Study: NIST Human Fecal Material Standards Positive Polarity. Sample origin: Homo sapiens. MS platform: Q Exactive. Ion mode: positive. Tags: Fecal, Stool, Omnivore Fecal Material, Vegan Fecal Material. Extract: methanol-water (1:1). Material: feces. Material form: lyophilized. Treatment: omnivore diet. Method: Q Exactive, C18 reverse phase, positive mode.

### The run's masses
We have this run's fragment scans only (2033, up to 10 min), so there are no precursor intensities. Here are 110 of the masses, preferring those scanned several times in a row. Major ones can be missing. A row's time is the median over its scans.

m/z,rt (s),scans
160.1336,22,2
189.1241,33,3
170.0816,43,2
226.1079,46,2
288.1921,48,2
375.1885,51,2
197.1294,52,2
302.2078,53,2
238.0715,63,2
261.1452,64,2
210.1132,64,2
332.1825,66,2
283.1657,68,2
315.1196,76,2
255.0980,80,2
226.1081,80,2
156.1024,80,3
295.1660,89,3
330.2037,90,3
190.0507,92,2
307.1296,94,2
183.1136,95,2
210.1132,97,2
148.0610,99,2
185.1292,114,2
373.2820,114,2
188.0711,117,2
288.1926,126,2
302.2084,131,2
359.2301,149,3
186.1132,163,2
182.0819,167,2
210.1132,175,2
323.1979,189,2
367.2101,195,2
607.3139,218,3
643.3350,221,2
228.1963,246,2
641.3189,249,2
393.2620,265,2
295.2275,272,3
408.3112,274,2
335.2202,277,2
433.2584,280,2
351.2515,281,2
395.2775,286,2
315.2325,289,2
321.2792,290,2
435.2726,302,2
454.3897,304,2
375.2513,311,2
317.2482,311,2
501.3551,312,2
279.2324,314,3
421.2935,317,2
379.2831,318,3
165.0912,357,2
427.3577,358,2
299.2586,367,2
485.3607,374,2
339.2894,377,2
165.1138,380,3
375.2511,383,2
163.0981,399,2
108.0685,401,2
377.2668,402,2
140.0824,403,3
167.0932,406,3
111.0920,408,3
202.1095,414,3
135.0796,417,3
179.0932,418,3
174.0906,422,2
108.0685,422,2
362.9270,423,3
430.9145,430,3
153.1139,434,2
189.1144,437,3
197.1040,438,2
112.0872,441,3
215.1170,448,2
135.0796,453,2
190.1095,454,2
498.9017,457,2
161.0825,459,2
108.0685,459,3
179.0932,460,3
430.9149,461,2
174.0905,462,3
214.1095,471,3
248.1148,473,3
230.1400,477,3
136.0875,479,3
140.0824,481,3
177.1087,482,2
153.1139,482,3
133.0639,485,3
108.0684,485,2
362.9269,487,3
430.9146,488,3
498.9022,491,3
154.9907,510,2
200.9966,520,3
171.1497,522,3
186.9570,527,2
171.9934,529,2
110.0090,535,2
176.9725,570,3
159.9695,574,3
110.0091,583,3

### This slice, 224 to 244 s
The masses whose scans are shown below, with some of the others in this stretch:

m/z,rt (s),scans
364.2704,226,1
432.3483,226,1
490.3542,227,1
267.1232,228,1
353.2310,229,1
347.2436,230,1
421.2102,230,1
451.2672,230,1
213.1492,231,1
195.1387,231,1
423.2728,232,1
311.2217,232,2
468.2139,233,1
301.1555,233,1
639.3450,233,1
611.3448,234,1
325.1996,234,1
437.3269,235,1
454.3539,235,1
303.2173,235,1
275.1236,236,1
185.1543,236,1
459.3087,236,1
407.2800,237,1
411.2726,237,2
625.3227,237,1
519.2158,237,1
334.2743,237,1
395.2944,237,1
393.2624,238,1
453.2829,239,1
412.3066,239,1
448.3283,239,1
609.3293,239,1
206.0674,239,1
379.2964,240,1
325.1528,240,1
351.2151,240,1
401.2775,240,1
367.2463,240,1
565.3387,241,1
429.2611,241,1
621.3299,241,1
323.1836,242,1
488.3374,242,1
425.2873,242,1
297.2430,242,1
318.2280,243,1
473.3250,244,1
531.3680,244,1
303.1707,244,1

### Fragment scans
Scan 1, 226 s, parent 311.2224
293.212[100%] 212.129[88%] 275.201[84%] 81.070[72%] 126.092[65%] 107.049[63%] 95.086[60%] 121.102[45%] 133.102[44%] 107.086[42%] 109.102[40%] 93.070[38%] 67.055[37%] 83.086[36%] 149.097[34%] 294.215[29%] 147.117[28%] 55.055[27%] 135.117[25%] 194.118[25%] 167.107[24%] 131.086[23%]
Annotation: The ion is C18H31O4+. Estimated probability 1.00.
Fragment ions:
- 55.055 C4H7+
- 67.055 C5H7+
- 81.070 C6H9+
- 83.086 C6H11+
- 93.070 C7H9+
- 95.086 C7H11+
- 107.049 C7H7O+
- 107.086 C8H11+
- 109.102 C8H13+
- 121.102 C9H13+
- 131.086 C10H11+
- 133.102 C10H13+
- 135.117 C10H15+
- 147.117 C11H15+
- 149.097 C10H13O+
- 167.107 C10H15O2+
- 275.201 C18H27O2+
- 293.212 C18H29O3+

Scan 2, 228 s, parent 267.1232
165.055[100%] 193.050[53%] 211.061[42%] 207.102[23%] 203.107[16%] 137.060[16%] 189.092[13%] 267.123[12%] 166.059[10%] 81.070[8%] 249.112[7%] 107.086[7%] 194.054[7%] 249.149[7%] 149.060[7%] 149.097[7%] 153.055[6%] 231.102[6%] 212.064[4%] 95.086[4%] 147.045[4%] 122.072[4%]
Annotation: Likely formula C14H18O5 ([M+H]+, ion C14H19O5+). Estimated probability 0.92.
Fragment ions:
- 81.070 C6H9+
- 95.086 C7H11+
- 107.086 C8H11+
- 137.060 C8H9O2+
- 147.045 C9H7O2+
- 149.060 C9H9O2+
- 149.097 C10H13O+
- 153.055 C8H9O3+
- 165.055 C9H9O3+
- 189.092 C12H13O2+
- 193.050 C10H9O4+
- 203.107 C13H15O2+
- 207.102 C12H15O3+
- 211.061 C10H11O5+
- 231.102 C14H15O3+
- 249.112 C14H17O4+
- 267.123 C14H19O5+ precursor

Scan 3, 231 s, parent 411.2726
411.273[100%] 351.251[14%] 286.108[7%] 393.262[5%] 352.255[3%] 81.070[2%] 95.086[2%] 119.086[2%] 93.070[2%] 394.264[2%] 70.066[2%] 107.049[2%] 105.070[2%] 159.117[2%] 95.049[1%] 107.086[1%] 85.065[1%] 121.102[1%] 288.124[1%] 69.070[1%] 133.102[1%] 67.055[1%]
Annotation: Mass differences fit H2O to 393.262, C2H4O2 to 351.251. By mass alone: 159.117 C12H15+, 133.102 C10H13+, 121.102 C9H13+, 119.086 C9H11+, 107.086 C8H11+, 107.049 C7H7O+, 105.070 C8H9+, 95.086 C7H11+, 95.049 C6H7O+, 93.070 C7H9+, 85.065 C5H9O+, 81.070 C6H9+, 70.066 C4H8N+, 69.070 C5H9+, 67.055 C5H7+.

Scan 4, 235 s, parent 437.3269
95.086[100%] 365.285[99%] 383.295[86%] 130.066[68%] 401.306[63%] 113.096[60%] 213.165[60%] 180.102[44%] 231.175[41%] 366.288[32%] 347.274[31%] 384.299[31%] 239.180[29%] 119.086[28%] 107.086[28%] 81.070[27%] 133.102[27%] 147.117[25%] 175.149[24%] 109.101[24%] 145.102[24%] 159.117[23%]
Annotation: Likely formula C26H44O5 ([M+H]+, ion C26H45O5+). Estimated probability 0.77.
Fragment ions:
- 81.070 C6H9+
- 95.086 C7H11+
- 107.086 C8H11+
- 109.101 C8H13+
- 113.096 C7H13O+
- 119.086 C9H11+
- 133.102 C10H13+
- 145.102 C11H13+
- 147.117 C11H15+
- 159.117 C12H15+
- 175.149 C13H19+
- 213.165 C16H21+
- 231.175 C16H23O+
- 239.180 C18H23+
- 347.274 C26H35+
- 365.285 C26H37O+
- 383.295 C26H39O2+
- 401.306 C26H41O3+

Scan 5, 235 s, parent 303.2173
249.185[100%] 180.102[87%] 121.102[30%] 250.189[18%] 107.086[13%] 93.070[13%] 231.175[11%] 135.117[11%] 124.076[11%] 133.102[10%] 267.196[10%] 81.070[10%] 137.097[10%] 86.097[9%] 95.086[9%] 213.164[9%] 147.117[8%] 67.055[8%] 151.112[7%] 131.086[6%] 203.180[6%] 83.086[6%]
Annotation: Likely formula C16H30O5 ([M+H]+, ion C16H31O5+). Estimated probability 0.97.
Fragment ions:
- 67.055 C5H7+
- 81.070 C6H9+
- 83.086 C6H11+
- 93.070 C7H9+
- 95.086 C7H11+
- 107.086 C8H11+
- 121.102 C9H13+
- 131.086 C10H11+
- 133.102 C10H13+
- 135.117 C10H15+
- 137.097 C9H13O+
- 147.117 C11H15+
- 151.112 C10H15O+
- 203.180 C15H23+
- 213.164 C16H21+
- 231.175 C16H23O+
- 249.185 C16H25O2+
- 267.196 C16H27O3+

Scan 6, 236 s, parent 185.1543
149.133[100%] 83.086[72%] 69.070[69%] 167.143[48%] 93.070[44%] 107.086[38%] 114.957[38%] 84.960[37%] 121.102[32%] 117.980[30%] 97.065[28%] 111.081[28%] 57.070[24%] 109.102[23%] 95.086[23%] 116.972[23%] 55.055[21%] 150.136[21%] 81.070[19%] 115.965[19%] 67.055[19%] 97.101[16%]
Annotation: The ion is C11H21O2+. Estimated probability 1.00.
Fragment ions:
- 55.055 C4H7+
- 57.070 C4H9+
- 67.055 C5H7+
- 69.070 C5H9+
- 81.070 C6H9+
- 83.086 C6H11+
- 93.070 C7H9+
- 95.086 C7H11+
- 97.065 C6H9O+
- 97.101 C7H13+
- 107.086 C8H11+
- 109.102 C8H13+
- 111.081 C7H11O+
- 121.102 C9H13+
- 149.133 C11H17+
- 167.143 C11H19O+

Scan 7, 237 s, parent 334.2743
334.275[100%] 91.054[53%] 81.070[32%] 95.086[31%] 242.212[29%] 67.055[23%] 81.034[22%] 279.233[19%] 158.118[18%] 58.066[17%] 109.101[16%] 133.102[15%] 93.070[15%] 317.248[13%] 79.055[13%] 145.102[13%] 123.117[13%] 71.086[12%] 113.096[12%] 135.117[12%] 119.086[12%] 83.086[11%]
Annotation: The ion is C21H36NO2+. Estimated probability 1.00.
Fragment ions:
- 58.066 C3H8N+
- 67.055 C5H7+
- 71.086 C5H11+
- 79.055 C6H7+
- 81.034 C5H5O+
- 81.070 C6H9+
- 83.086 C6H11+
- 91.054 C7H7+
- 93.070 C7H9+
- 95.086 C7H11+
- 109.101 C8H13+
- 113.096 C7H13O+
- 119.086 C9H11+
- 123.117 C9H15+
- 133.102 C10H13+
- 135.117 C10H15+
- 145.102 C11H13+
- 158.118 C8H16NO2+
- 242.212 C14H28NO2+
- 279.233 C18H31O2+
- 317.248 C21H33O2+
- 334.275 C21H36NO2+ precursor

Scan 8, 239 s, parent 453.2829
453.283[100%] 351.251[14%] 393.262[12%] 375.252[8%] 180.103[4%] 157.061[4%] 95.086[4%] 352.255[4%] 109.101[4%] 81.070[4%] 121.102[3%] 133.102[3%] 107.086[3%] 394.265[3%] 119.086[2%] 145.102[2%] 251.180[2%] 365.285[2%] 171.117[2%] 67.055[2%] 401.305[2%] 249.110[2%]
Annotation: Likely formula C23H42O7 ([M+Na]+, ion C23H42NaO7+). Estimated probability 0.77.
Fragment ions:
- 67.055 C5H7+
- 81.070 C6H9+
- 95.086 C7H11+
- 107.086 C8H11+
- 109.101 C8H13+
- 119.086 C9H11+
- 121.102 C9H13+
- 133.102 C10H13+
- 145.102 C11H13+
- 171.117 C13H15+
- 249.110 C12H18NaO4+
- 351.251 C19H36NaO4+
- 375.252 C21H36NaO4+
- 393.262 C21H38NaO5+
- 453.283 C23H42NaO7+ precursor

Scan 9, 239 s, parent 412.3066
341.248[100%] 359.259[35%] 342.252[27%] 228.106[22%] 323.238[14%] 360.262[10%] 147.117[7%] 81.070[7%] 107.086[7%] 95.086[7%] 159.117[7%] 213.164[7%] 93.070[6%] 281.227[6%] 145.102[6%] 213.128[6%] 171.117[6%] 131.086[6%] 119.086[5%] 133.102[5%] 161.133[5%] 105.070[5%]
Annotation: Tentatively Norcholic acid, CC(CC(=O)O)C1CCC2C3C(O)CC4CC(O)CCC4(C)C3CC(O)C12C (C23H38O5, [M+NH4]+). Estimated probability 0.52.
Fragment ions:
- 81.070 C6H9+
- 93.070 C7H9+
- 95.086 C7H11+
- 105.070 C8H9+
- 107.086 C8H11+
- 119.086 C9H11+
- 131.086 C10H11+
- 133.102 C10H13+
- 145.102 C11H13+
- 147.117 C11H15+
- 159.117 C12H15+
- 161.133 C12H17+
- 171.117 C13H15+
- 213.128 C15H17O+
- 213.164 C16H21+
- 281.227 C21H29+
- 323.238 C23H31O+
- 341.248 C23H33O2+
- 359.259 C23H35O3+
Possible structures for C23H38O5 [M+NH4]+ (probability):
- 52% Norcholic acid, CC(CC(=O)O)C1CCC2C3C(O)CC4CC(O)CCC4(C)C3CC(O)C12C
- 8% CC(CCC(=O)O)C1CCC2C1C(O)CC1C2C(O)CC2CC(O)CCC21C
- 5% CC(CCC(=O)O)C1CCC2C3C(O)CC4CC(O)CCC4C3CC(O)C12C
- 4% Noravicholic acid, CC(CC(=O)O)C1C(O)CC2C3C(O)CC4CC(O)CCC4(C)C3CCC21C
- 4% CC(CCC(=O)O)C1C(O)CC2C1CCC1C2C(O)CC2CC(O)CCC21C
- 27% none of these

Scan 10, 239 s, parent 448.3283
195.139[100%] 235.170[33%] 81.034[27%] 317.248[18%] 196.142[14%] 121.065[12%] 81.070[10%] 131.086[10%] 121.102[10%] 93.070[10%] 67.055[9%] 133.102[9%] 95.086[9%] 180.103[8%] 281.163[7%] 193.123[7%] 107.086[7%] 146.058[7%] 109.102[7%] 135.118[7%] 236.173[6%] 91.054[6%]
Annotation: Appears at about the same time as scan 8, and the two masses fit one molecule, C23H42O7, as [M+Na]+ there and [M+NH4]+ here. That would make the ion C23H46NO7+.
Fragment ions:
- 67.055 C5H7+
- 81.034 C5H5O+
- 81.070 C6H9+
- 91.054 C7H7+
- 93.070 C7H9+
- 95.086 C7H11+
- 107.086 C8H11+
- 109.102 C8H13+
- 121.065 C8H9O+
- 121.102 C9H13+
- 131.086 C10H11+
- 133.102 C10H13+
- 135.118 C10H15+
- 180.103 C10H14NO2+
- 193.123 C12H17O2+
- 195.139 C12H19O2+
- 235.170 C15H23O2+
- 317.248 C21H33O2+

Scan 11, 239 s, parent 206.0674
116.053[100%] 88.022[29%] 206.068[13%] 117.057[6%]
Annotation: Likely formula C8H15NOS2 ([M+H]+, ion C8H16NOS2+). Estimated probability 0.99.
Fragment ions:
- 88.022 C3H6NS+
- 116.053 C5H10NS+
- 206.068 C8H16NOS2+ precursor
Possible structures for C8H15NOS2 [M+H]+ (probability):
- 17% oxiran-2-ylmethyl N,N-diethylcarbamodithioate, CCN(CC)C(=S)SCC1CO1
- 9% 2-oxopropyl N,N-diethylcarbamodithioate, CCN(CC)C(=S)SCC(C)=O
- 74% none of these

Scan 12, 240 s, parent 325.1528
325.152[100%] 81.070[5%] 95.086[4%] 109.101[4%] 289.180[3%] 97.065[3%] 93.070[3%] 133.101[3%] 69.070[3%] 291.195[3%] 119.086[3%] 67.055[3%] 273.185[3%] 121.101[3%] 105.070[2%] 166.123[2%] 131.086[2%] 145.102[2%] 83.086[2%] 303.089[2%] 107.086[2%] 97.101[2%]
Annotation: Likely formula C17H22N2O3 ([M+Na]+, ion C17H22N2NaO3+). This ion alone may not settle the call. Estimated probability 0.80.
Fragment ions:
- 67.055 C5H7+
- 69.070 C5H9+
- 81.070 C6H9+
- 83.086 C6H11+
- 93.070 C7H9+
- 95.086 C7H11+
- 97.065 C6H9O+
- 97.101 C7H13+
- 105.070 C8H9+
- 107.086 C8H11+
- 109.101 C8H13+
- 119.086 C9H11+
- 121.101 C9H13+
- 131.086 C10H11+
- 133.101 C10H13+
- 145.102 C11H13+
- 166.123 C10H16NO+
- 325.152 C17H22N2NaO3+ precursor

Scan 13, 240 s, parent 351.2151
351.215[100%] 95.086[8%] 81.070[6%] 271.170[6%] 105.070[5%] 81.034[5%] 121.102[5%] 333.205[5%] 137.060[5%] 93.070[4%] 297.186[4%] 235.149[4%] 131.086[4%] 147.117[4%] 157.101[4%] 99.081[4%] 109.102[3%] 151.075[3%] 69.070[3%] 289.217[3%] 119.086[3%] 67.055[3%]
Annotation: Best ion formula, uncertain: C18H32NaO5+. The call may need more than this one scan. Estimated probability 0.54.
Fragment ions:
- 67.055 C5H7+
- 69.070 C5H9+
- 81.034 C5H5O+
- 81.070 C6H9+
- 93.070 C7H9+
- 95.086 C7H11+
- 99.081 C6H11O+
- 105.070 C8H9+
- 109.102 C8H13+
- 119.086 C9H11+
- 121.102 C9H13+
- 131.086 C10H11+
- 137.060 C8H9O2+
- 147.117 C11H15+
- 151.075 C9H11O2+
- 157.101 C12H13+
- 333.205 C18H30NaO4+
- 351.215 C18H32NaO5+ precursor

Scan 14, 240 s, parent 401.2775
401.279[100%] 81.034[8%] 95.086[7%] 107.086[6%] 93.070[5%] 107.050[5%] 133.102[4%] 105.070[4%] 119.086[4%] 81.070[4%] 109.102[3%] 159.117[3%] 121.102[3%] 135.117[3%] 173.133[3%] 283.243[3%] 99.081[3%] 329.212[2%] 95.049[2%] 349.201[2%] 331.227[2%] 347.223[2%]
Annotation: Best ion formula, uncertain: C22H38N2NaO3+. This scan alone may not settle the call. Estimated probability 0.76.
Fragment ions:
- 81.034 C5H5O+
- 81.070 C6H9+
- 93.070 C7H9+
- 95.049 C6H7O+
- 95.086 C7H11+
- 99.081 C6H11O+
- 105.070 C8H9+
- 107.050 C7H7O+
- 107.086 C8H11+
- 109.102 C8H13+
- 119.086 C9H11+
- 121.102 C9H13+
- 133.102 C10H13+
- 135.117 C10H15+
- 159.117 C12H15+
- 173.133 C13H17+
- 283.243 C21H31+
- 331.227 C21H31O3+
- 401.279 C22H38N2NaO3+ precursor
Possible structures for C22H38N2O3 [M+Na]+ (probability):
- 12% CC(C)NC(=O)C(C)C1CCC2(C)CCC(NC(=O)C3CC3)C(C)C2C1O
- 10% CC(=O)NC1CCC2(C)CCC(C(C)C(=O)N3CCCCC3)C(O)C2C1C
- 78% none of these

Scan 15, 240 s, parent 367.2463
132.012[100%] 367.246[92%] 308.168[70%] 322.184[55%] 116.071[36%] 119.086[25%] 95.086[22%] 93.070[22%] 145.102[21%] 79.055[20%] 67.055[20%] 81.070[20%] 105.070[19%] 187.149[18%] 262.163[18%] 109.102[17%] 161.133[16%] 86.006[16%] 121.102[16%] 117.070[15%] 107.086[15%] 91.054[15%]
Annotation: By mass alone: 161.133 C12H17+, 145.102 C11H13+, 121.102 C9H13+, 119.086 C9H11+, 117.070 C9H9+, 116.071 C5H10NO2+, 109.102 C8H13+, 107.086 C8H11+, 105.070 C8H9+, 95.086 C7H11+, 93.070 C7H9+, 91.054 C7H7+, 81.070 C6H9+, 79.055 C6H7+, 67.055 C5H7+.

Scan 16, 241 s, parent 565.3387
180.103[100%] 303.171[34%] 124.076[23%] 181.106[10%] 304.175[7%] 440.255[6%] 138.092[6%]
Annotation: By mass alone: 138.092 C8H12NO+, 124.076 C7H10NO+.

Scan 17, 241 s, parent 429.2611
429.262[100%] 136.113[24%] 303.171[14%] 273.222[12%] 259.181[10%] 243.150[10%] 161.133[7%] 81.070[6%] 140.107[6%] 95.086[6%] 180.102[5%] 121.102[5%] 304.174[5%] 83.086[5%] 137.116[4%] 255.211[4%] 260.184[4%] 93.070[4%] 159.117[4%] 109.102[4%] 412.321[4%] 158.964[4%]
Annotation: Best ion formula, uncertain: C24H38NaO5+. This scan alone may not settle the call.

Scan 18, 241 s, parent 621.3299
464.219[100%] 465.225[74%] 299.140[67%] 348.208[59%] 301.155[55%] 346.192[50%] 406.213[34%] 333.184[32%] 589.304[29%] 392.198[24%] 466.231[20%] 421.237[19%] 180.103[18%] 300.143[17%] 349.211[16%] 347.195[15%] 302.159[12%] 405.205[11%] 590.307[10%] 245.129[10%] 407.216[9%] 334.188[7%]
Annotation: Likely formula C34H44N4O7 ([M+H]+, ion C34H45N4O7+). Estimated probability 0.76.
Fragment ions:
- 180.103 C10H14NO2+
- 245.129 C14H17N2O2+
- 299.140 C17H19N2O3+
- 301.155 C17H21N2O3+
- 333.184 C21H23N3O+•
- 346.192 C22H24N3O+
- 348.208 C22H26N3O+
- 392.198 C23H26N3O3+
- 405.205 C24H27N3O3+•
- 406.213 C24H28N3O3+
- 421.237 C25H31N3O3+•
- 464.219 C26H30N3O5+
- 589.304 C33H41N4O6+

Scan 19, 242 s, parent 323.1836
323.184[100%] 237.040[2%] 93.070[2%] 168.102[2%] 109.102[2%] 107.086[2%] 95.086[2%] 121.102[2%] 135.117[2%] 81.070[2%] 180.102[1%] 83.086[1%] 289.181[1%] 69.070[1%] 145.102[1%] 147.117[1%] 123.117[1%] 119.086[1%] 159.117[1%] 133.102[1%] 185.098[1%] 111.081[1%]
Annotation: Likely formula C16H28O5 ([M+Na]+, ion C16H28NaO5+). This ion alone may not settle the call. Estimated probability 0.82.
Fragment ions:
- 69.070 C5H9+
- 81.070 C6H9+
- 83.086 C6H11+
- 93.070 C7H9+
- 95.086 C7H11+
- 107.086 C8H11+
- 109.102 C8H13+
- 111.081 C7H11O+
- 119.086 C9H11+
- 121.102 C9H13+
- 123.117 C9H15+
- 133.102 C10H13+
- 135.117 C10H15+
- 145.102 C11H13+
- 147.117 C11H15+
- 159.117 C12H15+
- 323.184 C16H28NaO5+ precursor

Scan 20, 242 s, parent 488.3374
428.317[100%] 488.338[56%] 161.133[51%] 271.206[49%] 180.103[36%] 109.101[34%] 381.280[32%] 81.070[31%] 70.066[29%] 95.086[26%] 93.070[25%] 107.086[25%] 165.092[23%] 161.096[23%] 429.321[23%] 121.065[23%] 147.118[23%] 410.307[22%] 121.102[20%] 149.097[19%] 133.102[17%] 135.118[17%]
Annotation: Best ion formula, uncertain: C29H46NO5+. Estimated probability 0.57.
Fragment ions:
- 70.066 C4H8N+
- 81.070 C6H9+
- 93.070 C7H9+
- 95.086 C7H11+
- 107.086 C8H11+
- 109.101 C8H13+
- 121.065 C8H9O+
- 121.102 C9H13+
- 133.102 C10H13+
- 135.118 C10H15+
- 147.118 C11H15+
- 149.097 C10H13O+
- 161.096 C11H13O+
- 161.133 C12H17+
- 165.092 C10H13O2+
- 180.103 C10H14NO2+
- 271.206 C19H27O+
- 381.280 C26H37O2+
- 410.307 C27H40NO2+
- 428.317 C27H42NO3+
- 488.338 C29H46NO5+ precursor

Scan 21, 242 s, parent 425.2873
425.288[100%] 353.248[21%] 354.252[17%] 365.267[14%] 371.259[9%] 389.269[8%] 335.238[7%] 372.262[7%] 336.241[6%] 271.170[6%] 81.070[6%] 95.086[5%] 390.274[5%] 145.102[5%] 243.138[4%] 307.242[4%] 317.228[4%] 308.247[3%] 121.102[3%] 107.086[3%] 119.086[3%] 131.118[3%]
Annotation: Best ion formula, uncertain: C22H42NaO6+. This scan alone may not settle the call.

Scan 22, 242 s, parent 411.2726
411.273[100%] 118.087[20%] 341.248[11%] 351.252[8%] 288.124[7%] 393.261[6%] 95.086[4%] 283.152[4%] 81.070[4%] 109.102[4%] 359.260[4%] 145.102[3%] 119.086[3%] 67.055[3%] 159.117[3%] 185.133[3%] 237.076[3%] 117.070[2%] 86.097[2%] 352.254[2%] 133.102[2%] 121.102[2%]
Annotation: Mass differences fit H2O to 393.261, C2H4O2 to 351.252. By mass alone: 159.117 C12H15+, 145.102 C11H13+, 133.102 C10H13+, 121.102 C9H13+, 119.086 C9H11+, 118.087 C5H12NO2+, 117.070 C9H9+, 109.102 C8H13+, 95.086 C7H11+, 86.097 C5H12N+, 81.070 C6H9+, 67.055 C5H7+.

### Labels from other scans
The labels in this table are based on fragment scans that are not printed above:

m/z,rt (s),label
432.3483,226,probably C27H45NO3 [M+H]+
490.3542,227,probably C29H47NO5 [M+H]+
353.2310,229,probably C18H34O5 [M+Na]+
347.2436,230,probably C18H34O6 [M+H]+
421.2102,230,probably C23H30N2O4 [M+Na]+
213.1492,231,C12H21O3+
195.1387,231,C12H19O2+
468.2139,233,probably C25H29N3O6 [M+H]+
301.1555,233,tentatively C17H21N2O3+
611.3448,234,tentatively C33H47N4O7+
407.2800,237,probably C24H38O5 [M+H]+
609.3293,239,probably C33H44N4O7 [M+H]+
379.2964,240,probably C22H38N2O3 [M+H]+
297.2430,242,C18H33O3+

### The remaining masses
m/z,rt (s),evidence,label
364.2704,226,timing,probably [M+NH4]+ of the molecule that gives 347.2436 (C18H34O6)
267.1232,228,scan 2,probably C14H18O5 [M+H]+
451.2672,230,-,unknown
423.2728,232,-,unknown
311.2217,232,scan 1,C18H31O4+
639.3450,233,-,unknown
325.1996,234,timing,probably [M+Na]+ of the molecule that gives 303.2173 (C16H30O5)
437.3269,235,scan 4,probably C26H44O5 [M+H]+
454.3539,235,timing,probably [M+NH4]+ of the molecule that gives 437.3269 (C26H44O5)
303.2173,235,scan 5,probably C16H30O5 [M+H]+
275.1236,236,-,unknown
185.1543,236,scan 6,C11H21O2+
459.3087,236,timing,probably [M+Na]+ of the molecule that gives 437.3269 (C26H44O5)
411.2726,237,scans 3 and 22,unknown
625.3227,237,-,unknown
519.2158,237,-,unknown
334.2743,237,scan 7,C21H36NO2+
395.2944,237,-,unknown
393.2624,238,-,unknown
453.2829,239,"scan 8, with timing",probably [M+Na]+ of the molecule that gives 448.3283 (C23H42O7)
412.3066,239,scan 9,"tentatively Norcholic acid, C23H38O5 [M+NH4]+"
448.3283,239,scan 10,probably C23H42O7 [M+NH4]+
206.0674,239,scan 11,probably C8H15NOS2 [M+H]+
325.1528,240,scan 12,probably C17H22N2O3 [M+Na]+
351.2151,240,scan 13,tentatively C18H32NaO5+
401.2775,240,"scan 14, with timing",probably [M+Na]+ of the molecule that gives 379.2964 (C22H38N2O3)
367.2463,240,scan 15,unknown
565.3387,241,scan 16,unknown
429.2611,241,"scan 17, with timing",probably [M+Na]+ of the molecule that gives 407.2800 (C24H38O5)
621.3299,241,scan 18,probably C34H44N4O7 [M+H]+
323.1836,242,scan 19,probably C16H28O5 [M+Na]+
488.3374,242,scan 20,tentatively C29H46NO5+
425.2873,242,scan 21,tentatively C22H42NaO6+
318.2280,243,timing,probably [M+NH4]+ of the molecule that gives 323.1836 (C16H28O5)
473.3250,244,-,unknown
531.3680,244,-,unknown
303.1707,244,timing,probably [M+H]+ of the molecule that gives 325.1528 (C17H22N2O3)

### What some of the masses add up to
- At 230 s, 2 masses probably come from one molecule, C18H34O6: 347.2436 [M+H]+ and 364.2704 [M+NH4]+.
- At 235 s, 3 masses probably come from one molecule, C26H44O5: 437.3269 [M+H]+, 459.3087 [M+Na]+ and 454.3539 [M+NH4]+.
- At 235 s, 2 masses probably come from one molecule, C16H30O5: 303.2173 [M+H]+ and 325.1996 [M+Na]+.
- At 237 s, 2 masses probably come from one molecule, C24H38O5: 407.2800 [M+H]+ and 429.2611 [M+Na]+.
- At 239 s, 2 masses probably come from one molecule, C23H42O7: 448.3283 [M+NH4]+ and 453.2829 [M+Na]+.
- At 240 s, 2 masses probably come from one molecule, C22H38N2O3: 379.2964 [M+H]+ and 401.2775 [M+Na]+.
- At 240 s, 2 masses probably come from one molecule, C17H22N2O3: 325.1528 [M+Na]+ and 303.1707 [M+H]+.
- At 242 s, 2 masses probably come from one molecule, C16H28O5: 323.1836 [M+Na]+ and 318.2280 [M+NH4]+.